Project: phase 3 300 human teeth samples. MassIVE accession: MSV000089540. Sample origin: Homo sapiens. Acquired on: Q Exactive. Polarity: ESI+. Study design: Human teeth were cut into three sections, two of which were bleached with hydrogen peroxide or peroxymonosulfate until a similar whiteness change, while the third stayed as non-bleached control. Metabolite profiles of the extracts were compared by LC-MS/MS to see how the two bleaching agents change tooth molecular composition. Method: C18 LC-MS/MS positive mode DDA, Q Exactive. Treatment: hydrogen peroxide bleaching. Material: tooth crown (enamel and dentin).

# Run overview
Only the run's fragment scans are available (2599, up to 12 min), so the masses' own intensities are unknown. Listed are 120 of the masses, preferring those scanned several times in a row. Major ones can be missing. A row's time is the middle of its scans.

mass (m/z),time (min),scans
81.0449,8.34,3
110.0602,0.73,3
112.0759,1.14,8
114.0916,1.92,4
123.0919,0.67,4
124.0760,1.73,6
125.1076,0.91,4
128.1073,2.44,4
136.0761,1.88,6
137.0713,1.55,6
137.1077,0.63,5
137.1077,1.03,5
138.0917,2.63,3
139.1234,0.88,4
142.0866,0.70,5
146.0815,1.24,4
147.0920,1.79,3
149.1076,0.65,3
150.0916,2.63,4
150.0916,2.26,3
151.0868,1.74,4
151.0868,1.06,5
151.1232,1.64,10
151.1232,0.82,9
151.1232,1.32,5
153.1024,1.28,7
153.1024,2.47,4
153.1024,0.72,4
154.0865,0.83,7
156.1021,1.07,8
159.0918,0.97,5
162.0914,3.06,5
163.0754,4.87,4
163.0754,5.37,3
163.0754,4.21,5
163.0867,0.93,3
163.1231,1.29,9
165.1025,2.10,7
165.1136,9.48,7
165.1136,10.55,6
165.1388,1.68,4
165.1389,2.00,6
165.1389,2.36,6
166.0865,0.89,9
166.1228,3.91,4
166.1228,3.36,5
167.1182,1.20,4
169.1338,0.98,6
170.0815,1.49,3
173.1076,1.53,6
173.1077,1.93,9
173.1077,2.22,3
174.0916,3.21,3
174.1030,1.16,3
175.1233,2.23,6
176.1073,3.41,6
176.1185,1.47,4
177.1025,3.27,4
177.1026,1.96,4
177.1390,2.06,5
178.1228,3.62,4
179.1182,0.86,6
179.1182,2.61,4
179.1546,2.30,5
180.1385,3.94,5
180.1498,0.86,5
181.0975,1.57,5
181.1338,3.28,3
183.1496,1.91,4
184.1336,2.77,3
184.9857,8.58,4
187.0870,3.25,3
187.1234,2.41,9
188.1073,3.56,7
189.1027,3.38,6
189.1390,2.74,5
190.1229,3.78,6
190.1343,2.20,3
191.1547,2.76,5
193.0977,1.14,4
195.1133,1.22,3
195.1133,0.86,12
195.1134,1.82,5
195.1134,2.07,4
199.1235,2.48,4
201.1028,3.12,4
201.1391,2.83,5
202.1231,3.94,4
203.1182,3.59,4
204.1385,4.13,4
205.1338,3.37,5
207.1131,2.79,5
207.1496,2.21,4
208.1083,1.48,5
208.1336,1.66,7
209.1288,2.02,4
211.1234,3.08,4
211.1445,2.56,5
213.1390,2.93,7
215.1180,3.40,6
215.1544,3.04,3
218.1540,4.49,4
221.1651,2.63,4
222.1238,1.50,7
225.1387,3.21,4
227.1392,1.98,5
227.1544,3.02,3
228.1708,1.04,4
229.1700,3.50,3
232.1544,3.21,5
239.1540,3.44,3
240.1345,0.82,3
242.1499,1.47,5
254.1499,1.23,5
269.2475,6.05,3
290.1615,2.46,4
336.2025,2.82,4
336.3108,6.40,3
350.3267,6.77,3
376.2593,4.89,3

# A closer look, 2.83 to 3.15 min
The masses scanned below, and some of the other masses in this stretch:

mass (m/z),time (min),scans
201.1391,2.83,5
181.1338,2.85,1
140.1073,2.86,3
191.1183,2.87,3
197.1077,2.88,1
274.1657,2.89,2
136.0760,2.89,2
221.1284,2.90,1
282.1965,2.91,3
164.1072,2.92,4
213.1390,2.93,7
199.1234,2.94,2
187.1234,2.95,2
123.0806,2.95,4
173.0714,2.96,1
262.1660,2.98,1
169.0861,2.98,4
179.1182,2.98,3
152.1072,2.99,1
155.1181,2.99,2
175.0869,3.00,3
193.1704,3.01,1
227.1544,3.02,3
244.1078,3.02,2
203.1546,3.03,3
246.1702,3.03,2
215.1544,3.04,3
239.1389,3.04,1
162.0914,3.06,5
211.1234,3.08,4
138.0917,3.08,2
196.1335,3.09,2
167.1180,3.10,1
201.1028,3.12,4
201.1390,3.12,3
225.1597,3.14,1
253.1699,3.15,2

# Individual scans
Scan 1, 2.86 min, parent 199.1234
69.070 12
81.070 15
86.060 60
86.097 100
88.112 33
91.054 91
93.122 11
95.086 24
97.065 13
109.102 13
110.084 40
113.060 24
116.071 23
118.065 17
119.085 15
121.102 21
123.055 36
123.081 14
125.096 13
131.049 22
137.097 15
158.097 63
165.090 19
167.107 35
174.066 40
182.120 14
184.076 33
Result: Small ions: 158.097 C11H12N+, 121.102 C9H13+, 118.065 C8H8N+, 95.086 C7H11+, 91.054 C7H7+. Tentative formulas, best first: C13H15N2+, score 0.45. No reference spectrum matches.

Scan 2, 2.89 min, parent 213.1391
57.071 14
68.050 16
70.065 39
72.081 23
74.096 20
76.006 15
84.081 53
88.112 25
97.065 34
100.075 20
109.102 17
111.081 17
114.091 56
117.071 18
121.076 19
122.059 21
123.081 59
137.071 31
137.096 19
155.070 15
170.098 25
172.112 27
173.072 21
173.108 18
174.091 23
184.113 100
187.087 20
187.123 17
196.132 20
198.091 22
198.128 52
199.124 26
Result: Best ion formula, uncertain: C14H17N2+. This scan alone may not settle the call.

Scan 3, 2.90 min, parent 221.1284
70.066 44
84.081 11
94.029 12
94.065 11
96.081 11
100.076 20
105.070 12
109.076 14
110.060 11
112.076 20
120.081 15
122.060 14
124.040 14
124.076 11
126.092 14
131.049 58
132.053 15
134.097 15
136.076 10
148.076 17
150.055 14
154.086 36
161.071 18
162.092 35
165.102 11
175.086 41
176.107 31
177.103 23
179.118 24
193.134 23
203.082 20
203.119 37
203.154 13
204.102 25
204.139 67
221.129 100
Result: Mass differences fit NH3 to 204.102, H2O to 203.119, CH3NO to 176.107, C2H6O to 175.086. Fragment formulas: 203.119 C12H15N2O+, 154.086 C8H12NO2+, 131.049 C9H7O+, 70.066 C4H8N+. C12H17N2O2+; most likely C12H16N2O2 as [M+H]+. No structure assigned.

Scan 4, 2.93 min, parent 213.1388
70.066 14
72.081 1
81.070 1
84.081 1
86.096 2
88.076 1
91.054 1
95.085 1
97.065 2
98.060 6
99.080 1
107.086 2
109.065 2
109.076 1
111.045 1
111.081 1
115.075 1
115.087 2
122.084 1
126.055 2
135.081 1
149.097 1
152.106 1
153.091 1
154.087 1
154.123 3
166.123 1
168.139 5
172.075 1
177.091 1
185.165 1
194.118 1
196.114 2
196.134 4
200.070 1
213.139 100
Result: Ion formula C14H17N2+; adduct and structure open. This scan alone may not settle the call.

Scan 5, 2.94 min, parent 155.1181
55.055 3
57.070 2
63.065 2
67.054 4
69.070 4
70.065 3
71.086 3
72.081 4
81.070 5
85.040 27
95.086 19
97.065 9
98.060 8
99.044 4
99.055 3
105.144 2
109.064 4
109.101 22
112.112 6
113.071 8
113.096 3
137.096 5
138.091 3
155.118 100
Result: Peaks explained: 113.071 C5H9N2O+, 112.112 C7H14N+, 98.060 C5H8NO+, 97.065 C6H9O+, 95.086 C7H11+, 85.040 C3H5N2O+. Ion formula C8H15N2O+; adduct and structure open.

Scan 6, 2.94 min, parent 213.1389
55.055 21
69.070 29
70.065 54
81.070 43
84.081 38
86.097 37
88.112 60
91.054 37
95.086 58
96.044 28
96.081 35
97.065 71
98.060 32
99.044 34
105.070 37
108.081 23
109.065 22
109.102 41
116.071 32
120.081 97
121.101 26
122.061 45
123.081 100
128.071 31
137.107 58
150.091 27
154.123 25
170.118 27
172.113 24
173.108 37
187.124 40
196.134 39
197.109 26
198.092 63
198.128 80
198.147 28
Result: Ion formula C14H17N2+; adduct and structure open. This ion alone may not settle the call.

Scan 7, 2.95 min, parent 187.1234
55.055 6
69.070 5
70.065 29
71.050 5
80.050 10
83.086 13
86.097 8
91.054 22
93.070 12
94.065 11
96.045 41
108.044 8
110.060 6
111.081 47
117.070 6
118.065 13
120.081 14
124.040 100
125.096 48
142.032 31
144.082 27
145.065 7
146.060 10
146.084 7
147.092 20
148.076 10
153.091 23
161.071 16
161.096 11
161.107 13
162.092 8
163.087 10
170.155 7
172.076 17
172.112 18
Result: Best ion formula, uncertain: C12H15N2+. This scan alone may not settle the call. Much of the strong signal is not assigned to this ion.

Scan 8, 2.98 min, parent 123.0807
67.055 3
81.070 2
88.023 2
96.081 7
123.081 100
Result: Mass differences fit C2H2O to 81.070. Ion formula C8H11O+; adduct and structure open.

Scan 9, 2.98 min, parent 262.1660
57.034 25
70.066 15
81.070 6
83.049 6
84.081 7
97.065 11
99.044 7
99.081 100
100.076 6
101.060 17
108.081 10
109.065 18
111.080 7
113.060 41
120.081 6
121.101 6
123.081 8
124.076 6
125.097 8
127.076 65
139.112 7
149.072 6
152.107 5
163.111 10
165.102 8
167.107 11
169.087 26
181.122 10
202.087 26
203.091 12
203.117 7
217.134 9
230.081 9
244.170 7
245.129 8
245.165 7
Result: C12H24NO5+; most likely C12H20O5 as [M+NH4]+. No structure assigned.

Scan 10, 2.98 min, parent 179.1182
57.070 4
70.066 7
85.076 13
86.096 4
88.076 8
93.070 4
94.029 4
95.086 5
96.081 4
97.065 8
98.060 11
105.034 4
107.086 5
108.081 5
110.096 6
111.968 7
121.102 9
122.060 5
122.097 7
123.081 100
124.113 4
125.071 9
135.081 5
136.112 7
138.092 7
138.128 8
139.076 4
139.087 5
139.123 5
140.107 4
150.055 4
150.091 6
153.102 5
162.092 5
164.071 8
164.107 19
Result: Peaks explained: 123.081 C8H11O+, 98.060 C5H8NO+, 85.076 C4H9N2+. Ion formula C10H15N2O+; adduct and structure open.

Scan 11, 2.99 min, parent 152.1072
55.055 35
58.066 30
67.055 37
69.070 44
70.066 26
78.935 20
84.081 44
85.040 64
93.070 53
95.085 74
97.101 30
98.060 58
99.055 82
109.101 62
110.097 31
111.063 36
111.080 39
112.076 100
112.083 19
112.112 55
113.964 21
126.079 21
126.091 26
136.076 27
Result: Assigned ions: 112.076 C6H10NO+, 109.101 C8H13+, 95.085 C7H11+. Ion formula C9H14NO+; adduct and structure open.

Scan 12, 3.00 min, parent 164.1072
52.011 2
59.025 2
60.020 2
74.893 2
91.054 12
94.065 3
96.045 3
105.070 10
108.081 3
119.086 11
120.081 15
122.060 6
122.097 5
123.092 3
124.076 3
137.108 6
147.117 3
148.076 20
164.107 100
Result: Mass differences fit C2H2O to 122.097, C3H6 to 122.060, CH3NO to 119.086, C5H8 to 96.045. C10H14NO+; most likely C10H13NO as [M+H]+. No structure assigned.

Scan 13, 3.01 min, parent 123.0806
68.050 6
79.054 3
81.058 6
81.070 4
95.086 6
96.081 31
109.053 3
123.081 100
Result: Mass differences fit CO to 95.086, C2H2O to 81.070. C8H11O+; most likely C8H10O as [M+H]+. No structure assigned.

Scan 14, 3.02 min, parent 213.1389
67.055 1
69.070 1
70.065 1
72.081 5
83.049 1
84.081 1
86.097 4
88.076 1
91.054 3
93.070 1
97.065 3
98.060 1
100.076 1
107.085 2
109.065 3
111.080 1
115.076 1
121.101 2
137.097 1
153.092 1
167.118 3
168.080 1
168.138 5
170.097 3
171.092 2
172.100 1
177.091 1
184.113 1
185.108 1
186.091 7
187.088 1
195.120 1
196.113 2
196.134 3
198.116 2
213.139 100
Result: Mass differences fit NH3 to 196.113, C2H4 to 185.108, C3H6 to 171.092, C2H7N to 168.080. Best ion formula, uncertain: C14H17N2+. This ion alone may not settle the call.

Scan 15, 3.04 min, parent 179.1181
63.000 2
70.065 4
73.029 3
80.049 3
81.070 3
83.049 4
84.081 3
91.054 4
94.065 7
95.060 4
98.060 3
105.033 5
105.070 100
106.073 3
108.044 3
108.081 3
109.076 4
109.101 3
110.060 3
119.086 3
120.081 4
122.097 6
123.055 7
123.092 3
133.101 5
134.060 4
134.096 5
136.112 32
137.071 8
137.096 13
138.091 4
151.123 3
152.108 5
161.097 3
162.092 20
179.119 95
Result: Ion formula C10H15N2O+; adduct and structure open.

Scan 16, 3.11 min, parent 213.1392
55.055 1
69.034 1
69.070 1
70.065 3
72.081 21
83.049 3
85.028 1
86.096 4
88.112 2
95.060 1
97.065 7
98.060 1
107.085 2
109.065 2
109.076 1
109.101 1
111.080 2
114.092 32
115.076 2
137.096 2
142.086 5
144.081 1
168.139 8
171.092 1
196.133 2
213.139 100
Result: Small ions: 107.085 C8H11+. Formula: undetermined. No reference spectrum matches.

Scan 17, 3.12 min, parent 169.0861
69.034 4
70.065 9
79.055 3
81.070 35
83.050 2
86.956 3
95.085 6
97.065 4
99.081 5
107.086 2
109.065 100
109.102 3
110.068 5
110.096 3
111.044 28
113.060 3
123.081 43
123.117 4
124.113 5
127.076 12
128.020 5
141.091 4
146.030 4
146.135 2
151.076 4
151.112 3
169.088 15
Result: Fragments: 123.081 C8H11O+, 109.065 C7H9O+, 81.070 C6H9+. Ion formula C9H13O3+; adduct and structure open.

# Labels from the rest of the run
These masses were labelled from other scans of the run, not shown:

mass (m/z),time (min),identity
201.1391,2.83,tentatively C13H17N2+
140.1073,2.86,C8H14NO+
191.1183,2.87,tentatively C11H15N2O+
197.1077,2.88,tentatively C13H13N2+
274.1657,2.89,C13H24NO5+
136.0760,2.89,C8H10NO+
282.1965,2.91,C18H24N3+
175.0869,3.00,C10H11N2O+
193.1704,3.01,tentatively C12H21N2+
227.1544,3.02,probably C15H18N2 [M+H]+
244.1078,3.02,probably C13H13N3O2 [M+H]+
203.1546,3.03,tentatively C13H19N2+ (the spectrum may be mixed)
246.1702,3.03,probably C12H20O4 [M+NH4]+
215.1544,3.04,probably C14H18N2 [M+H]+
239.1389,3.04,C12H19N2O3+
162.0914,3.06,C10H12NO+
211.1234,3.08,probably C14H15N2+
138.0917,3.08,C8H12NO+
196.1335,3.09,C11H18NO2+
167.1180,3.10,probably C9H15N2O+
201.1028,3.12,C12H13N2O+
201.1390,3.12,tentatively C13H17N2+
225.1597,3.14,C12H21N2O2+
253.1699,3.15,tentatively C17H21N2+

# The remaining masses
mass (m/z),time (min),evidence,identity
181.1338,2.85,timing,probably [M+NH4]+ of the molecule that gives 164.1072 (C10H13NO)
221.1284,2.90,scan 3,probably C12H16N2O2 [M+H]+
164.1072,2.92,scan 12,probably C10H13NO [M+H]+
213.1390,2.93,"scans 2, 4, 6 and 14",tentatively C14H17N2+
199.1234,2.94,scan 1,no label
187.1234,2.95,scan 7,tentatively C12H15N2+ (the spectrum may be mixed)
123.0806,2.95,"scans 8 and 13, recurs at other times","probably C8H10O [M+H]+ (perhaps background, or a peak's tail)"
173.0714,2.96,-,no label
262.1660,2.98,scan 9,probably C12H20O5 [M+NH4]+
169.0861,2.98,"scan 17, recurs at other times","C9H13O3+ (perhaps background, or a peak's tail)"
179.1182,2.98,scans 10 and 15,C10H15N2O+
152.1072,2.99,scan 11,C9H14NO+
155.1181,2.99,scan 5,C8H15N2O+

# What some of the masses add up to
- At 2.92 min, 2 masses probably come from one molecule, C10H13NO: 164.1072 [M+H]+ and 181.1338 [M+NH4]+.